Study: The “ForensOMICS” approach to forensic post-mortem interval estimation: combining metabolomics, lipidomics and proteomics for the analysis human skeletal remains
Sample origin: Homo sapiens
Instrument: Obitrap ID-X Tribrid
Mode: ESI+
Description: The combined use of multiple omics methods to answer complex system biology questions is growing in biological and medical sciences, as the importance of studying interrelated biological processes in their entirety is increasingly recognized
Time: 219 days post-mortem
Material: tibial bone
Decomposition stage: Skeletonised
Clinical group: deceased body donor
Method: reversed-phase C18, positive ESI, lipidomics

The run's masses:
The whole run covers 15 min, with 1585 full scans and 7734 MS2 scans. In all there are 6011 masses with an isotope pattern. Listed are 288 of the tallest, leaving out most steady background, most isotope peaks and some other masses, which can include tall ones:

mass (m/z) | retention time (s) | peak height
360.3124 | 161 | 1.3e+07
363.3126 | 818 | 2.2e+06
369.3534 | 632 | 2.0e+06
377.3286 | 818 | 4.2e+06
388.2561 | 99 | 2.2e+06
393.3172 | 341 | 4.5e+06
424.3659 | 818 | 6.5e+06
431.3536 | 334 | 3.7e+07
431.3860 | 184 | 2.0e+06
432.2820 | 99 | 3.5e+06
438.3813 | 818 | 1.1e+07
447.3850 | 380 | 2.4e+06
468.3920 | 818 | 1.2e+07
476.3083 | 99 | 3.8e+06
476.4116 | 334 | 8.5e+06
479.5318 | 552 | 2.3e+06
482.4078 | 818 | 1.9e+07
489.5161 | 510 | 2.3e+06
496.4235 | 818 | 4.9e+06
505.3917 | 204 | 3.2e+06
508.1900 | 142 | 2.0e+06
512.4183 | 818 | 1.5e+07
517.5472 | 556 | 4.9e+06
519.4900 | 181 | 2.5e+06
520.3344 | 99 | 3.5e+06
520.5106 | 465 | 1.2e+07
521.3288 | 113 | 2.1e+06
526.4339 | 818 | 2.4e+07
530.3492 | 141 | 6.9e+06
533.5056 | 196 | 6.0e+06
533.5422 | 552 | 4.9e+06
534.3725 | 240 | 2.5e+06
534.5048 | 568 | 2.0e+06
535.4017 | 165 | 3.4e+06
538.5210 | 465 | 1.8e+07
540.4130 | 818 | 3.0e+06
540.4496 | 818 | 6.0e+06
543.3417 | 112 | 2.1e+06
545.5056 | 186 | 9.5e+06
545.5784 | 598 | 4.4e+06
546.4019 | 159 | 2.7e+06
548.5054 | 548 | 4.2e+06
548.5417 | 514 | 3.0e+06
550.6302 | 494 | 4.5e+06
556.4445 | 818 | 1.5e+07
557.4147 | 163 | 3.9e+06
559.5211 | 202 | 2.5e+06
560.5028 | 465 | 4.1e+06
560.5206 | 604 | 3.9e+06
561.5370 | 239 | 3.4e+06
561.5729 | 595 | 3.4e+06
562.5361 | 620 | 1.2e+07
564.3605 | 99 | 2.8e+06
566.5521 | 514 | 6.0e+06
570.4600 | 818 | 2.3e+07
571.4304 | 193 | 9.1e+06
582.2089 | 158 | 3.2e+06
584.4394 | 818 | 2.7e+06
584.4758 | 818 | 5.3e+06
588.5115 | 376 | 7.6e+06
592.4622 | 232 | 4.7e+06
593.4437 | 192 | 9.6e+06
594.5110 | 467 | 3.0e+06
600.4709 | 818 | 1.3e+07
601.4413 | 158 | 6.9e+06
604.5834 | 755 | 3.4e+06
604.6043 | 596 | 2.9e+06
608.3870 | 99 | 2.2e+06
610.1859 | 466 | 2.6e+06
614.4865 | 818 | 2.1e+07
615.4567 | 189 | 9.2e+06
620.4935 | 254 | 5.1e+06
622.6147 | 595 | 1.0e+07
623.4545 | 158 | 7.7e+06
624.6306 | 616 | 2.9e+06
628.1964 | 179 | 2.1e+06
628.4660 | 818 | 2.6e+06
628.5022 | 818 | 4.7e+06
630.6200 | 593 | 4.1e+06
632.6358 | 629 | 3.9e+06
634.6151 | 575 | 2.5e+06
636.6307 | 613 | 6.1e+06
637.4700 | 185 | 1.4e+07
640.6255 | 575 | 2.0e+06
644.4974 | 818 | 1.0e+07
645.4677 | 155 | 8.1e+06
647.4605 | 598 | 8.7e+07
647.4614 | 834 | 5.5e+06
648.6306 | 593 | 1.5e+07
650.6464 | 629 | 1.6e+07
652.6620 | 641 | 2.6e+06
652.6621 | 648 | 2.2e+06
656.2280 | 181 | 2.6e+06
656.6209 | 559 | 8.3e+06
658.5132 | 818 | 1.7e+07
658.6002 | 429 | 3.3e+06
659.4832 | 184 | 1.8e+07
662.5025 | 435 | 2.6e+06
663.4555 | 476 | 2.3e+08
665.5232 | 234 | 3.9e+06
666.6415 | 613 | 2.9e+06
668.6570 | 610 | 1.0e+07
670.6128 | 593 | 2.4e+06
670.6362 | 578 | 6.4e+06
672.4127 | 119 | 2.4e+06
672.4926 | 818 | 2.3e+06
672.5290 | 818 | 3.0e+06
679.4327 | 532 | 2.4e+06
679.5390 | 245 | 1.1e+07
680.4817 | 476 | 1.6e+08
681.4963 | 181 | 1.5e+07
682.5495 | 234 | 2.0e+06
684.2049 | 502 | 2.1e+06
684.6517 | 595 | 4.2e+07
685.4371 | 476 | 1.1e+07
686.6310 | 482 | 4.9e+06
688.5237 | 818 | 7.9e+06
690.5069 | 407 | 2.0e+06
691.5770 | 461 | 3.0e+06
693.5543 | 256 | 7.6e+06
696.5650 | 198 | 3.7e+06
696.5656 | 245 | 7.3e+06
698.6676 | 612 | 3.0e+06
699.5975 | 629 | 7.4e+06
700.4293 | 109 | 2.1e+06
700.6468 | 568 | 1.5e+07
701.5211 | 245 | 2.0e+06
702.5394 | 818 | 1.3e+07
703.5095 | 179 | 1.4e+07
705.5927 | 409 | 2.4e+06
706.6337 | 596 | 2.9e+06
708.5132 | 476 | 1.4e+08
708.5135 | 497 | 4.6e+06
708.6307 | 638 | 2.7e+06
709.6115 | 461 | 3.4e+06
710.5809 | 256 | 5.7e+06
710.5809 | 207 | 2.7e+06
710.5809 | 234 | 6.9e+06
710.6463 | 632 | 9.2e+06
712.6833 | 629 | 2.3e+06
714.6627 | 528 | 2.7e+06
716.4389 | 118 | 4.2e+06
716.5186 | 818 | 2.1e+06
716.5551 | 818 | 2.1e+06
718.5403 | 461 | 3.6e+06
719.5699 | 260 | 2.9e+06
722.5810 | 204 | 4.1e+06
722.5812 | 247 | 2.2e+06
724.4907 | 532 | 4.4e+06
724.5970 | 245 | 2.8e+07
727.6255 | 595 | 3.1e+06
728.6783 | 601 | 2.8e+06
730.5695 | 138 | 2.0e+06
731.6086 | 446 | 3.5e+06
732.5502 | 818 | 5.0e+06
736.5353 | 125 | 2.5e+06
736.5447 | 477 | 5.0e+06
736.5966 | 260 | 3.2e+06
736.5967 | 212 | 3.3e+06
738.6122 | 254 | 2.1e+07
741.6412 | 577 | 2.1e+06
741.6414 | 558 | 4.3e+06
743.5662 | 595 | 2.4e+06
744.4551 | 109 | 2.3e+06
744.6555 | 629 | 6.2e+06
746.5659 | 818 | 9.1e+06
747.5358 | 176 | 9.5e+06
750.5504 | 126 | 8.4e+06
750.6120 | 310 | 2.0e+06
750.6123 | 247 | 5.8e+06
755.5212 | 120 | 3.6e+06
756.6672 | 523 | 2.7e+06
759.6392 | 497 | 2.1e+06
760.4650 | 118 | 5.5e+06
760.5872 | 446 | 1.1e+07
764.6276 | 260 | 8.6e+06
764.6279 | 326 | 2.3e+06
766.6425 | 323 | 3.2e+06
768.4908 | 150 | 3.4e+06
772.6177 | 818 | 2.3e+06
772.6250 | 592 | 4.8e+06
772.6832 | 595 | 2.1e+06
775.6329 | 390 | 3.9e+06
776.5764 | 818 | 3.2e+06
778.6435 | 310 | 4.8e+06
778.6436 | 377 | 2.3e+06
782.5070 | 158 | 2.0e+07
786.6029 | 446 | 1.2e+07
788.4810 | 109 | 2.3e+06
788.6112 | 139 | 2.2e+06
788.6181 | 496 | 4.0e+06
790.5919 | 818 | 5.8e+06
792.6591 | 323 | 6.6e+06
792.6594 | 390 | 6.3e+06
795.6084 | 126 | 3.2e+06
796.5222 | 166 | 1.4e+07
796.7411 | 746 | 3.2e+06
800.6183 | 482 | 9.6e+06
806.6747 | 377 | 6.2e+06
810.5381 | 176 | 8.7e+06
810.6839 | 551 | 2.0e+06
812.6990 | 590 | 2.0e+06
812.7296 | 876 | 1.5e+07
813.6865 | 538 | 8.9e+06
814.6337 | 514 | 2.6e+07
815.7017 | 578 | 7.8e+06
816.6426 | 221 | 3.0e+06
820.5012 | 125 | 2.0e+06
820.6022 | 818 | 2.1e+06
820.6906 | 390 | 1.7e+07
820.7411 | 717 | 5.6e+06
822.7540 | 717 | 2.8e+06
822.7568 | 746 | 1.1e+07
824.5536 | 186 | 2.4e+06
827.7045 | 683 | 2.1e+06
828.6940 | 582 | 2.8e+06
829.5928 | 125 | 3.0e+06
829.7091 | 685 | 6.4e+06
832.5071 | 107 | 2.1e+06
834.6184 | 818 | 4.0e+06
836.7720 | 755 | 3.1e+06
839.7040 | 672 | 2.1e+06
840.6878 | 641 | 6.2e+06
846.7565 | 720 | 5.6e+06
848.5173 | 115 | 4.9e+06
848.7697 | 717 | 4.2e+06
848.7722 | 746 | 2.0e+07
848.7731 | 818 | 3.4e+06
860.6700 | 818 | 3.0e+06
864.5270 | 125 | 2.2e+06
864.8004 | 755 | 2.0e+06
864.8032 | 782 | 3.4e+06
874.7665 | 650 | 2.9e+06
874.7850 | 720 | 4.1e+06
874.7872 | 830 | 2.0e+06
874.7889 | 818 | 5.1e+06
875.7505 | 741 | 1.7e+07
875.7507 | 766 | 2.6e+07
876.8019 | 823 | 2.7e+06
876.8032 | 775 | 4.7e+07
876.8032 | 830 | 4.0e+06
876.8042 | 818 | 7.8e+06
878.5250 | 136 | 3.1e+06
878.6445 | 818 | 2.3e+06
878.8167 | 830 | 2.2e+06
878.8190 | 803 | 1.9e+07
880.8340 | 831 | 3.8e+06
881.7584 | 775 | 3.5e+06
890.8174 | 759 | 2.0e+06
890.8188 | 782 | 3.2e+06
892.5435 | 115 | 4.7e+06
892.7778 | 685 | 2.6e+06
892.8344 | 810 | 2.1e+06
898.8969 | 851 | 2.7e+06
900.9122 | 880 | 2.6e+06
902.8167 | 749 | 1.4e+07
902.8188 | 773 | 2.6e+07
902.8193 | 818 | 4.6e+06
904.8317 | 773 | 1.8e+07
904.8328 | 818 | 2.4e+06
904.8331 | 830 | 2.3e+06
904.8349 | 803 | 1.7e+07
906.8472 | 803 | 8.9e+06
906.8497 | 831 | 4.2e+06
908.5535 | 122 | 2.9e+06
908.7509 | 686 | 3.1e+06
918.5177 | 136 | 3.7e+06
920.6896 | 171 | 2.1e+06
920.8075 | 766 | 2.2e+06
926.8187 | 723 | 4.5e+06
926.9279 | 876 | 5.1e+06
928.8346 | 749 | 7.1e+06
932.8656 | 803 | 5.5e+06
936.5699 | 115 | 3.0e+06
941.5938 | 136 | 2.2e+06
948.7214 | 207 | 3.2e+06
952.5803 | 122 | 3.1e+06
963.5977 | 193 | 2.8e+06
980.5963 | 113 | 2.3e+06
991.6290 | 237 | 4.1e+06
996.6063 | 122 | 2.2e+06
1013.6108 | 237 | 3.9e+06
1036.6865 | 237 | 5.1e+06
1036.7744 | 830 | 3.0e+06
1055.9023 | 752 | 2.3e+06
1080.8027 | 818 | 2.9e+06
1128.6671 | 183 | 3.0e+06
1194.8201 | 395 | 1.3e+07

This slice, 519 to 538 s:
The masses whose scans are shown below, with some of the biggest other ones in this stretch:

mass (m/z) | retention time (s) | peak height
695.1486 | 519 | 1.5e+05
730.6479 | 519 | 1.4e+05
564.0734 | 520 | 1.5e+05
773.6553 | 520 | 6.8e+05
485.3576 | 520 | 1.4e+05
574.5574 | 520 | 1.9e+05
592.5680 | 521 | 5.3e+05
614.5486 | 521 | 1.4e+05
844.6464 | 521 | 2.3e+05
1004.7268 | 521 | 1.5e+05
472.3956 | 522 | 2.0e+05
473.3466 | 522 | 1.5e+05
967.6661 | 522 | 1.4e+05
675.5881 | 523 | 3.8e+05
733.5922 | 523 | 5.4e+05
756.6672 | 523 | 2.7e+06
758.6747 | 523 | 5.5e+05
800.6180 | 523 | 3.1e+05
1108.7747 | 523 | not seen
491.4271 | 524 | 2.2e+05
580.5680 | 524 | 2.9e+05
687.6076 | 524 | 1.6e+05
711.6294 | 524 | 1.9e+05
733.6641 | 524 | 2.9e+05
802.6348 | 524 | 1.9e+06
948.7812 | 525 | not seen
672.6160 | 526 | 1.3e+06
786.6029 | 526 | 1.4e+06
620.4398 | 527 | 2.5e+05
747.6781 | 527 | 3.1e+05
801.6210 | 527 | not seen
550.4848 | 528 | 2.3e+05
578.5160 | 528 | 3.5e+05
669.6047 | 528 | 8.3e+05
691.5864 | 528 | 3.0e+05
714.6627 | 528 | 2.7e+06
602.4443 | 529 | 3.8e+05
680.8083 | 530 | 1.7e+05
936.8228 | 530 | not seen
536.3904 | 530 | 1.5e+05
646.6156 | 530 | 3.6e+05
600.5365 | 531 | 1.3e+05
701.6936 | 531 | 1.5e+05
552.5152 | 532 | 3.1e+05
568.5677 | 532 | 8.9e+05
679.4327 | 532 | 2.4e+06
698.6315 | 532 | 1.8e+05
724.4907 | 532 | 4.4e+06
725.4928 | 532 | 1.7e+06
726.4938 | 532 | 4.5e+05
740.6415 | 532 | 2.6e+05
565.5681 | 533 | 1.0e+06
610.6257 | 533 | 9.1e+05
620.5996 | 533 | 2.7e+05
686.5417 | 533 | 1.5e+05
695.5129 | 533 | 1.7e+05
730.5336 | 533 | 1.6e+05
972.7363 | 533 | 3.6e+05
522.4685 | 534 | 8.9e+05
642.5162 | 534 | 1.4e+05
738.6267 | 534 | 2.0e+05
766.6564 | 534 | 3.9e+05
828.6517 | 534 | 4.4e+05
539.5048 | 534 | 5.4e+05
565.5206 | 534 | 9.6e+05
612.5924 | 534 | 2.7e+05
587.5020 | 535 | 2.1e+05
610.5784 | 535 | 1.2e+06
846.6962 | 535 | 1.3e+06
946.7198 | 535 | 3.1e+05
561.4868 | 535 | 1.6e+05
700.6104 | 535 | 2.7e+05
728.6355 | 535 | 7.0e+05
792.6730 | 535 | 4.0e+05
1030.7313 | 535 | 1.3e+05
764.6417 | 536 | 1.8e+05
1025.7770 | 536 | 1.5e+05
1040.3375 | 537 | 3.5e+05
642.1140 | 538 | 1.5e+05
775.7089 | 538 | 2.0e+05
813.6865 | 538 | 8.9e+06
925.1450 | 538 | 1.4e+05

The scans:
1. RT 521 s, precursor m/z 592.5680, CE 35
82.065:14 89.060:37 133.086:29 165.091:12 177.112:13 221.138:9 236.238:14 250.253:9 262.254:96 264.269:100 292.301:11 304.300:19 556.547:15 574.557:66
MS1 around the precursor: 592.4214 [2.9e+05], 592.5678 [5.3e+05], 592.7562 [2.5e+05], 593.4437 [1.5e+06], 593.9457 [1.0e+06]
Mass differences fit H2O to 574.557. Assigned ions: 574.557 C38H72NO2+, 304.300 C21H38N+, 264.269 C18H34N+, 262.254 C18H32N+. A weak lead: Cer 38:2;O2, C38H73NO3, [M+H]+. Confidence 0.68. The spectrum may be mixed.

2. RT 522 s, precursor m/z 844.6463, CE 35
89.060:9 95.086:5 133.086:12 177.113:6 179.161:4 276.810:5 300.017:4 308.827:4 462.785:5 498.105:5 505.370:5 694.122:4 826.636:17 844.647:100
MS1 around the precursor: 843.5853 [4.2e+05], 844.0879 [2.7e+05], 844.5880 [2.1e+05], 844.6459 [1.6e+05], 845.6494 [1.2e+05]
Mass differences fit H2O to 826.636. By mass alone: 95.086 C7H11+, 89.060 C4H9O2+. No confident formula. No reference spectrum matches. The spectrum may be mixed.

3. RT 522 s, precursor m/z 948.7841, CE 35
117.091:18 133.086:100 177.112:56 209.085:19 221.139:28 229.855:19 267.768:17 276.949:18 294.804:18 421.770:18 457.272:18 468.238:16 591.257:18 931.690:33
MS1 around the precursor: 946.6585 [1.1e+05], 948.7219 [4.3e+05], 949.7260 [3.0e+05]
Tentative composition C57H106NO9+. A better scan would help confirm this.

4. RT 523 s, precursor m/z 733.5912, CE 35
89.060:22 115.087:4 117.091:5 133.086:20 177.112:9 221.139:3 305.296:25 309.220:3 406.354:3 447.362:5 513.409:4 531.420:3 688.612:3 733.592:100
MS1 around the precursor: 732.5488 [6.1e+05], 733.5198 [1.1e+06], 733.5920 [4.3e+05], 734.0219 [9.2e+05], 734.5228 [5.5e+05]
By mass alone: 117.091 C6H13O2+, 115.087 C5H11N2O+, 89.060 C4H9O2+. No confident formula. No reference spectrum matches. The spectrum may be mixed.

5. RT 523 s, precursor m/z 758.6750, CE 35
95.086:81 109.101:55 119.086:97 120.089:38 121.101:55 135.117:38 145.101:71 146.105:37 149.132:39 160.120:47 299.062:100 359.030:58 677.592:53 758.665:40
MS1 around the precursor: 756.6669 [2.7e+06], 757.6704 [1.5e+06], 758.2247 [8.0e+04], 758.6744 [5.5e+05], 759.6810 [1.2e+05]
By mass alone: 145.101 C11H13+, 121.101 C9H13+, 119.086 C9H11+, 109.101 C8H13+, 95.086 C7H11+. No confident formula. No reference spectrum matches.

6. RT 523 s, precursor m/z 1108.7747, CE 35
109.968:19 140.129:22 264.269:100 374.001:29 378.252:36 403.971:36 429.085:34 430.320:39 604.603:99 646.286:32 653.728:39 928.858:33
C58H110NO18+; most likely C58H109NO18 as [M+H]+. No structure assigned.

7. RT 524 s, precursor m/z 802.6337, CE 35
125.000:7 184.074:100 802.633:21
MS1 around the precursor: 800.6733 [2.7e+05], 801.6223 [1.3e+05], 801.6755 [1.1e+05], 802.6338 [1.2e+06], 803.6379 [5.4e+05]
Peaks explained: 184.074 C5H15NO4P+, 125.000 C2H6O4P+. C45H89NO8P+; most likely C45H88NO8P as [M+H]+. No structure assigned. Confidence 0.89. Class: Glycerophospholipids.

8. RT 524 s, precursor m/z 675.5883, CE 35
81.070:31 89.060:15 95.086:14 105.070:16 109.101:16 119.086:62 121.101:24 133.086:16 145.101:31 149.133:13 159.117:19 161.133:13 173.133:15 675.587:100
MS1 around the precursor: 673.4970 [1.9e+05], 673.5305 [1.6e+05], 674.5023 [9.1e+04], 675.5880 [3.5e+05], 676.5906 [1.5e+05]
By mass alone: 159.117 C12H15+, 145.101 C11H13+, 121.101 C9H13+, 119.086 C9H11+, 81.070 C6H9+. No confident formula. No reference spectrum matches.

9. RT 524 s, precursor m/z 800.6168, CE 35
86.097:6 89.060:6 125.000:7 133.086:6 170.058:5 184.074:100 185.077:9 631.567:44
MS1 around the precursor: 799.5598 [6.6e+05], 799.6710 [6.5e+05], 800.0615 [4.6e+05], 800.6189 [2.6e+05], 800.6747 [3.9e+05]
Fragments: 631.567 C41H75O4+, 184.074 C5H15NO4P+. [M+H]+ of C45H86NO8P; a weak lead is CCCCCC=CCC=CCCCCCCCC(=O)OC(COC(=O)CCCCCCCCCCCCCCCCCCC)COP(=O)(O)OCCN(C)C or something close to it. Confidence 0.52. Class: Glycerophospholipids. The spectrum may be mixed.

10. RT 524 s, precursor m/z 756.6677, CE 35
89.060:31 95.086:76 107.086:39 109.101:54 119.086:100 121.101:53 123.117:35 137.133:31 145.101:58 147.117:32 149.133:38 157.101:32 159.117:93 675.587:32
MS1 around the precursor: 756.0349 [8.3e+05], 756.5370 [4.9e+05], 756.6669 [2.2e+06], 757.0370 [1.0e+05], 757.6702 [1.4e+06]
Peaks explained: 159.117 C12H15+, 145.101 C11H13+, 121.101 C9H13+, 119.086 C9H11+, 109.101 C8H13+, 95.086 C7H11+. Tentative composition C52H86NO2+. Confidence 0.54.

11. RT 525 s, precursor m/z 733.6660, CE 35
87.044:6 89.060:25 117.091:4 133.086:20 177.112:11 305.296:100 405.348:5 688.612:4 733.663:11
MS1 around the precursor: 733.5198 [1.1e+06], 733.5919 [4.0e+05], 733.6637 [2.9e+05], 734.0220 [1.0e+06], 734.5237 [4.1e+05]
By mass alone: 89.060 C4H9O2+, 87.044 C4H7O2+. No confident formula. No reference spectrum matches. The spectrum may be mixed.

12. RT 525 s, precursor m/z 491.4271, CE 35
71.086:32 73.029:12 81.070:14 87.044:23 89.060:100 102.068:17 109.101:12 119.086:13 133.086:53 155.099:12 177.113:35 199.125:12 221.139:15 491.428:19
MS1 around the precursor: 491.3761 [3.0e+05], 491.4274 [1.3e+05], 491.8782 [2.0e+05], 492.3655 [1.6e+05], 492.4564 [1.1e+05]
By mass alone: 119.086 C9H11+, 89.060 C4H9O2+, 87.044 C4H7O2+, 81.070 C6H9+, 71.086 C5H11+. No confident formula. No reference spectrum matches. The spectrum may be mixed.

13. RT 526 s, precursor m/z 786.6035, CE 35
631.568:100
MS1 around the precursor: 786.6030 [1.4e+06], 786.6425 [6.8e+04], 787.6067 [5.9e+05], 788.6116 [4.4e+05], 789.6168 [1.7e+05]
Ion formula C44H85NO8P+; adduct and structure open. Confidence 0.99. Class: Glycerophospholipids.

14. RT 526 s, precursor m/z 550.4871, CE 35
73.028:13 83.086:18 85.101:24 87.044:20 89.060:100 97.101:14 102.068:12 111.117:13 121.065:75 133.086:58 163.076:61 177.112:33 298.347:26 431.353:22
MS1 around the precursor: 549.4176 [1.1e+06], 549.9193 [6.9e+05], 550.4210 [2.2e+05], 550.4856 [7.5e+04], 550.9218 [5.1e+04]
Peaks explained: 298.347 C20H44N+, 163.076 C10H11O2+, 121.065 C8H9O+, 85.101 C6H13+. Tentative composition C34H64NO4+. Confidence 0.77. The spectrum may be mixed.

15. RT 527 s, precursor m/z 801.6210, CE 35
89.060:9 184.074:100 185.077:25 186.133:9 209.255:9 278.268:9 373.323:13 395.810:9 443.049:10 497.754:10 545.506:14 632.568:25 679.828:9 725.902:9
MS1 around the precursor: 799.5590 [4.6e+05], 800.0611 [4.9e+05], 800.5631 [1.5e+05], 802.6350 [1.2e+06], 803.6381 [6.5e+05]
[M+H]+ of C45H86NO8P; a weak lead is CCCCCC=CCC=CCCCCCCCC(=O)OC(COC(=O)CCCCCCCCCCCCCCCCCCC)COP(=O)(O)OCCN(C)C or something close to it. Confidence 0.52. Class: Glycerophospholipids. The selected precursor is its M+1 isotope peak.

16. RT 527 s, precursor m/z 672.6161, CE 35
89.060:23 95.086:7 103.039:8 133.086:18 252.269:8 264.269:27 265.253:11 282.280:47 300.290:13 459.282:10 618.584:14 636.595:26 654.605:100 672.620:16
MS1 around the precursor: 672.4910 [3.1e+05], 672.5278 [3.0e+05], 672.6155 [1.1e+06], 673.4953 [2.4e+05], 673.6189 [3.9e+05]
Mass differences fit H2O to 654.605, 2 H2O to 636.595, 3 H2O to 618.584. Assigned product ions: 654.605 C40H80NO5+, 282.280 C18H36NO+. A weak lead: Cer 40:0;O5, C40H81NO6, [M+H]+. Confidence 0.64.

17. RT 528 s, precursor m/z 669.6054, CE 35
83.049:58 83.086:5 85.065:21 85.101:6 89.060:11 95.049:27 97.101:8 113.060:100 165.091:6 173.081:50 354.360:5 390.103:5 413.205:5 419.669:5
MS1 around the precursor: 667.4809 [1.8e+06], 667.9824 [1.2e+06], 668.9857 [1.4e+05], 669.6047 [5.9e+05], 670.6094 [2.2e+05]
Fragment formulas: 173.081 C8H13O4+, 113.060 C6H9O2+, 95.049 C6H7O+, 83.049 C5H7O+. C41H81O6+; most likely C41H80O6 as [M+H]+. No structure assigned. Confidence 0.76.

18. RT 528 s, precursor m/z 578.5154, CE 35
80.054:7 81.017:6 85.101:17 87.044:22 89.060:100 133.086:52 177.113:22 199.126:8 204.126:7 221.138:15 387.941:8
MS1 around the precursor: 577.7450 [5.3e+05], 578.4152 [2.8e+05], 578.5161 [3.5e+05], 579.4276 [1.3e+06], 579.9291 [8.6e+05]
Tentative composition C34H69NNaO4+. Another ion of the same compound would help confirm this. Confidence 0.63. The spectrum may be mixed.

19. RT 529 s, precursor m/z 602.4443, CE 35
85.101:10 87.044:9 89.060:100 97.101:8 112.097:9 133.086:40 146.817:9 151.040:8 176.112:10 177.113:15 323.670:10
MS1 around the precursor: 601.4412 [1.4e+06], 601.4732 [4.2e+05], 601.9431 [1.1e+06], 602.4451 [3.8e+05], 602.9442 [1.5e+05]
By mass alone: 97.101 C7H13+, 89.060 C4H9O2+, 87.044 C4H7O2+, 85.101 C6H13+. No confident formula. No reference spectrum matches. The spectrum may be mixed.

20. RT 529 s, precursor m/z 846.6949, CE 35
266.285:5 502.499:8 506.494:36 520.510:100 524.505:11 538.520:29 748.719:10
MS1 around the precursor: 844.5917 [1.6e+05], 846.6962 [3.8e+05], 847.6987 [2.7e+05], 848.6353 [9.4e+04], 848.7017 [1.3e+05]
Fragment formulas: 748.719 C48H94NO4+, 538.520 C34H68NO3+, 524.505 C33H66NO3+, 520.510 C34H66NO2+, 506.494 C33H64NO2+, 502.499 C34H64NO+. Tentative composition C48H97NO8P+. Confidence 0.76.

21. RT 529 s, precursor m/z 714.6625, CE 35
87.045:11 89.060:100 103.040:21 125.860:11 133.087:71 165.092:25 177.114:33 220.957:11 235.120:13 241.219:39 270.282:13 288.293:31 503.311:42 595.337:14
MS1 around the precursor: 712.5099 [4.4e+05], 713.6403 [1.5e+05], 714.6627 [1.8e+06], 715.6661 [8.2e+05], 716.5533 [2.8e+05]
By mass alone: 89.060 C4H9O2+. No confident formula. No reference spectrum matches.

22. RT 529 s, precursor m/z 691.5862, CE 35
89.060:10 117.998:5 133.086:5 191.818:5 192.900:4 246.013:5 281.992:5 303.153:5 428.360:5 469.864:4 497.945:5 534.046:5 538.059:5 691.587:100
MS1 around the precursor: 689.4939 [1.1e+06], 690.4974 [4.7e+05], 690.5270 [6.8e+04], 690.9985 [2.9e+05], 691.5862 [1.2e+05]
Elutes with scan 17, and the two masses fit one molecule, C41H80O6, as [M+H]+ there and [M+Na]+ here. That would make the ion C41H80NaO6+.

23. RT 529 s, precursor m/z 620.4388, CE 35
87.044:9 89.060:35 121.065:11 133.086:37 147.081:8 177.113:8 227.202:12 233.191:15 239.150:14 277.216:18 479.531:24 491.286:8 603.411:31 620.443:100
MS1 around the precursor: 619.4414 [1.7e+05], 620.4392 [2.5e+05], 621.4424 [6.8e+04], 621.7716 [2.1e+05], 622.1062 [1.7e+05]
Mass differences fit NH3 to 603.411. By mass alone: 121.065 C8H9O+, 89.060 C4H9O2+, 87.044 C4H7O2+. No confident formula. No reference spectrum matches.

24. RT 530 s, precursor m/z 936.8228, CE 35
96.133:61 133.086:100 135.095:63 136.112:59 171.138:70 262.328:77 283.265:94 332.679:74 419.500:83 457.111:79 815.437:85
Tentative composition C57H110NO8+. A better scan would help confirm this.

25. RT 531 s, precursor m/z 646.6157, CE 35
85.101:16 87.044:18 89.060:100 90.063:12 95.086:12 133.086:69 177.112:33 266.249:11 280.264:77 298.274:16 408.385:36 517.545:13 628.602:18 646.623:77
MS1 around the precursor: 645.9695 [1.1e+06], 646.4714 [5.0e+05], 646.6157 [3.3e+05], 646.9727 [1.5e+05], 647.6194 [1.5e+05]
By mass alone: 95.086 C7H11+, 89.060 C4H9O2+, 87.044 C4H7O2+, 85.101 C6H13+. No confident formula. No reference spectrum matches. The spectrum may be mixed.

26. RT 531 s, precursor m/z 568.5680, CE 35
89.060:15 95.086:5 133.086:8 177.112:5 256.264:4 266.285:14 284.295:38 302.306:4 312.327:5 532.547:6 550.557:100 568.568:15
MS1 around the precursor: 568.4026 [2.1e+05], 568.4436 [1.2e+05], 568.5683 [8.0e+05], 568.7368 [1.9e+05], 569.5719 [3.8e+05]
C36H73NO3, [M+H]+: Cer 36:0;O2 or an isomer (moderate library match). Only the total of carbons and double bonds is known. Compound class: ceramide.

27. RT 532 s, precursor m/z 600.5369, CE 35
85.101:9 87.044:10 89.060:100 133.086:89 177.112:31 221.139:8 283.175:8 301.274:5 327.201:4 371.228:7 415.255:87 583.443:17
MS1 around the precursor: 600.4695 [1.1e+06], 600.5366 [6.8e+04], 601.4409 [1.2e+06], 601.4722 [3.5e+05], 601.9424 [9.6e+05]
By mass alone: 89.060 C4H9O2+, 87.044 C4H7O2+, 85.101 C6H13+. No confident formula. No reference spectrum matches. The spectrum may be mixed.

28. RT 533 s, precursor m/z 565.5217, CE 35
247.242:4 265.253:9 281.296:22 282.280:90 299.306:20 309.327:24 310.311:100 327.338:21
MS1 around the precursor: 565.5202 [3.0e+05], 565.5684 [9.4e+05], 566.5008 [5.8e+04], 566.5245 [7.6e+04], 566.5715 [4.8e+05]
Ion formula C36H69O4+; adduct and structure open. A better scan would help confirm this. Some main peaks are unassigned, so the spectrum may be mixed. The spectrum may be mixed.

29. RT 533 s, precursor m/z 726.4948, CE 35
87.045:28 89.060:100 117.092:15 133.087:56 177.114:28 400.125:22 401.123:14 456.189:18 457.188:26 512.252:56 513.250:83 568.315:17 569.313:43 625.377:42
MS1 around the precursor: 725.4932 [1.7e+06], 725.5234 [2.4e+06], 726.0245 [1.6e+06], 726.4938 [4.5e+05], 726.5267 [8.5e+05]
By mass alone: 89.060 C4H9O2+, 87.045 C4H7O2+. No confident formula. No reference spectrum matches. The spectrum may be mixed.

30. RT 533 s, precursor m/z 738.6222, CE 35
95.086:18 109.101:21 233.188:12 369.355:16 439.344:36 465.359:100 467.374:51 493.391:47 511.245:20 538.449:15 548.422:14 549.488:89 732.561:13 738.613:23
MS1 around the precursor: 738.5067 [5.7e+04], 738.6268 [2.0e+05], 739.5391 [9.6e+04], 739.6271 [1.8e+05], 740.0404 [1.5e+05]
Peaks explained: 549.488 C35H65O4+, 493.391 C30H53O5+, 467.374 C28H51O5+, 465.359 C28H49O5+. [M+NH4]+ of C44H80O7; a weak lead is CCCCCC=CCC=CCCCCCCCC(=O)OCC(CO)COC(=O)CCCC(=O)OC(CCCCCCCC)CCCCCCCC or something close to it. Confidence 0.51.

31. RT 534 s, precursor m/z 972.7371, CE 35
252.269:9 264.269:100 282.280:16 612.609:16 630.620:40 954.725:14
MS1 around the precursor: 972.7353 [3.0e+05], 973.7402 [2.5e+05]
Peaks explained: 630.620 C42H80NO2+, 612.609 C42H78NO+, 264.269 C18H34N+. C54H102NO13+; most likely C54H101NO13 as [M+H]+. No structure assigned. Confidence 0.97. Class: Sphingolipids.

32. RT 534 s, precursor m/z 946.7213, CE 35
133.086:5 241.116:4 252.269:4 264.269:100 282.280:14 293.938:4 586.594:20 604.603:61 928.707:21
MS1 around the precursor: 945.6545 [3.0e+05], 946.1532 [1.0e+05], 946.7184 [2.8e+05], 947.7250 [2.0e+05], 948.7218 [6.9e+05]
C52H100NO13+; most likely C52H99NO13 as [M+H]+. No structure assigned. Confidence 0.96. Class: Sphingolipids.

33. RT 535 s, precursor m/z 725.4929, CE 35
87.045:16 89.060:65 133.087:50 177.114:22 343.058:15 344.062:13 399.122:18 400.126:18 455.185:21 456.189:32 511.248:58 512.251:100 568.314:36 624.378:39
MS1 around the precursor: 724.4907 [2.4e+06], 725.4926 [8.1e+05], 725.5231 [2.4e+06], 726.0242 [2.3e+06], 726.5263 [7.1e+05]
By mass alone: 89.060 C4H9O2+, 87.045 C4H7O2+. No confident formula. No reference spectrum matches. The spectrum may be mixed.

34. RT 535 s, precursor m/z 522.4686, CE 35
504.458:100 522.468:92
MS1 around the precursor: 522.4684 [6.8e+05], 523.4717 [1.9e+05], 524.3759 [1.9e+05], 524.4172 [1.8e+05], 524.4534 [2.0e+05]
Formula C36H59NO ([M+H]+), rings plus double bonds: 8. No structure assigned.

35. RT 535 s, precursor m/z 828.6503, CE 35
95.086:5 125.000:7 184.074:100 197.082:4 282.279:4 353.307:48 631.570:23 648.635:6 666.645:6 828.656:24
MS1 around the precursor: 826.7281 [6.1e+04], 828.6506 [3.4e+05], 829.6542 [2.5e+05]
Assigned product ions: 184.074 C5H15NO4P+, 125.000 C2H6O4P+, 95.086 C7H11+. Level 4: C47H91NO8P+.

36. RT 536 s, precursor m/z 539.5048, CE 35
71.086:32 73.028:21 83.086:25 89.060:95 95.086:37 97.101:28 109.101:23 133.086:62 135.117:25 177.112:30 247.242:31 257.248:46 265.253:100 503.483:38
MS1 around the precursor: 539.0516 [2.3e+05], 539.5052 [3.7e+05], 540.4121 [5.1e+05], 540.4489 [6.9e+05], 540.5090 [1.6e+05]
Peaks explained: 503.483 C34H63O2+, 265.253 C18H33O+, 257.248 C16H33O2+, 247.242 C18H31+, 95.086 C7H11+, 71.086 C5H11+. Ion formula C34H67O4+; adduct and structure open. Confidence 1.00. Class: Fatty Acyls.

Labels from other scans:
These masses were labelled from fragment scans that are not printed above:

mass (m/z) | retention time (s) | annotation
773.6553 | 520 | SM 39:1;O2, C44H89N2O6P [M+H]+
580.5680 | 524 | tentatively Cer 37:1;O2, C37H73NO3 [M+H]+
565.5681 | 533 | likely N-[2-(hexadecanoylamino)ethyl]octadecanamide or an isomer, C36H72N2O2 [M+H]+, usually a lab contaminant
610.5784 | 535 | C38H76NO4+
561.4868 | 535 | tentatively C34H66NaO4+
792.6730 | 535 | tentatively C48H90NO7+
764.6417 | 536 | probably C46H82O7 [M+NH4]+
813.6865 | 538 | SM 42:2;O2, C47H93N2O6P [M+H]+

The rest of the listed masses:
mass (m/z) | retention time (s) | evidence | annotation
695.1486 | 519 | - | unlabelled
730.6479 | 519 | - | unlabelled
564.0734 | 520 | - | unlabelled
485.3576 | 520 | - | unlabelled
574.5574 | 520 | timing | probably [M+H-H2O]+ of the molecule that gives 592.5680 (tentatively Cer 38:2;O2)
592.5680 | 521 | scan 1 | tentatively Cer 38:2;O2, C38H73NO3 [M+H]+ (the spectrum may be mixed)
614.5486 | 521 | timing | probably [M+Na]+ of the molecule that gives 592.5680 (tentatively Cer 38:2;O2)
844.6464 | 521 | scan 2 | unlabelled
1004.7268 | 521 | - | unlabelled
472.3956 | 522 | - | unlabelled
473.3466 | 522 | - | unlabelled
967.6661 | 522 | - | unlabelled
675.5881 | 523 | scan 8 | unlabelled
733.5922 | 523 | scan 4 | unlabelled
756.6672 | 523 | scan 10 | tentatively C52H86NO2+
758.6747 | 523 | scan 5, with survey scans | probably an isotope peak of 756.6672
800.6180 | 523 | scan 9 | tentatively CCCCCC=CCC=CCCCCCCCC(=O)OC(COC(=O)CCCCCCCCCCCCCCCCCCC)COP(=O)(O)OCCN(C)C or an isomer, C45H86NO8P [M+H]+ (the spectrum may be mixed)
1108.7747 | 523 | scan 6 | probably C58H109NO18 [M+H]+ (not in the survey scan, so doubtful)
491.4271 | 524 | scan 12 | unlabelled
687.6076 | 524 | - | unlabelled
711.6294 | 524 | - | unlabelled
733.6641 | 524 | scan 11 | unlabelled
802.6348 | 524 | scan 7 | probably C45H88NO8P [M+H]+
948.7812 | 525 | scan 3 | tentatively C57H106NO9+ (not in the survey scan, so doubtful)
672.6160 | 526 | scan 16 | tentatively Cer 40:0;O5, C40H81NO6 [M+H]+
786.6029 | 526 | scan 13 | C44H85NO8P+
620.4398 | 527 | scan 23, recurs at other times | unlabelled (perhaps background, or a peak's tail)
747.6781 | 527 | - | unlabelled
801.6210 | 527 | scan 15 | perhaps an isotope peak of C45H87NO8P+ (not in the survey scan, so doubtful)
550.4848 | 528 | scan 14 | tentatively C34H64NO4+ (the spectrum may be mixed)
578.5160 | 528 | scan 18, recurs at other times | tentatively C34H69NNaO4+ (the spectrum may be mixed) (perhaps background, or a peak's tail)
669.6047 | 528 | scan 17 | probably C41H80O6 [M+H]+
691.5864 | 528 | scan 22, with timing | probably [M+Na]+ of the molecule that gives 669.6047 (C41H80O6)
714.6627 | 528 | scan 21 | unlabelled
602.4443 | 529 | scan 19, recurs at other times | unlabelled (perhaps background, or a peak's tail)
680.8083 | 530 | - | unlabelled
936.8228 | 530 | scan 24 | tentatively C57H110NO8+ (not in the survey scan, so doubtful)
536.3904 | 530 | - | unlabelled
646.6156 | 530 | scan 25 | unlabelled
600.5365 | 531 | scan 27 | unlabelled
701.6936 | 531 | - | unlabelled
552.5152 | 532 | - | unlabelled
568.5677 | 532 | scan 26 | tentatively Cer 36:0;O2 or an isomer, C36H73NO3 [M+H]+
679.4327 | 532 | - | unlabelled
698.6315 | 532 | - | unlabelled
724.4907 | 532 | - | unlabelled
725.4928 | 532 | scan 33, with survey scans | probably an isotope peak of 724.4907
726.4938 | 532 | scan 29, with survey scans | probably an isotope peak of 724.4907
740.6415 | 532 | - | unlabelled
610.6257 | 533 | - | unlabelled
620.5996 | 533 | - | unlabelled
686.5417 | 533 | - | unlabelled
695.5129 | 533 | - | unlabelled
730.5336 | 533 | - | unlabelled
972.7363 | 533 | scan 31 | probably C54H101NO13 [M+H]+
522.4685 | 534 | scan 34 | probably C36H59NO [M+H]+
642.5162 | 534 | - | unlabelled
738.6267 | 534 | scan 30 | tentatively CCCCCC=CCC=CCCCCCCCC(=O)OCC(CO)COC(=O)CCCC(=O)OC(CCCCCCCC)CCCCCCCC or an isomer, C44H80O7 [M+NH4]+
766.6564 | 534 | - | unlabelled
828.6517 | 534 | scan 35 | C47H91NO8P+
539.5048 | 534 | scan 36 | C34H67O4+
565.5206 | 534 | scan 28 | probably C36H69O4+ (the spectrum may be mixed)
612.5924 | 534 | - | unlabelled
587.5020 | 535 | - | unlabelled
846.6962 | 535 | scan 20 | tentatively C48H97NO8P+
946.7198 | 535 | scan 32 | probably C52H99NO13 [M+H]+
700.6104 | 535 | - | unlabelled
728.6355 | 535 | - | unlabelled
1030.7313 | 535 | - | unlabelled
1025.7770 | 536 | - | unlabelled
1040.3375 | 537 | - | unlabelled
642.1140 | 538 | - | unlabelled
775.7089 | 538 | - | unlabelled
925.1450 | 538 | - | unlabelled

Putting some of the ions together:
- At 521 s, 3 masses probably come from one molecule, tentatively Cer 38:2;O2 (C38H73NO3): 592.5680 [M+H]+, 614.5486 [M+Na]+ and 574.5574 [M+H-H2O]+.
- At 528 s, 2 masses probably come from one molecule, C41H80O6: 669.6047 [M+H]+ and 691.5864 [M+Na]+.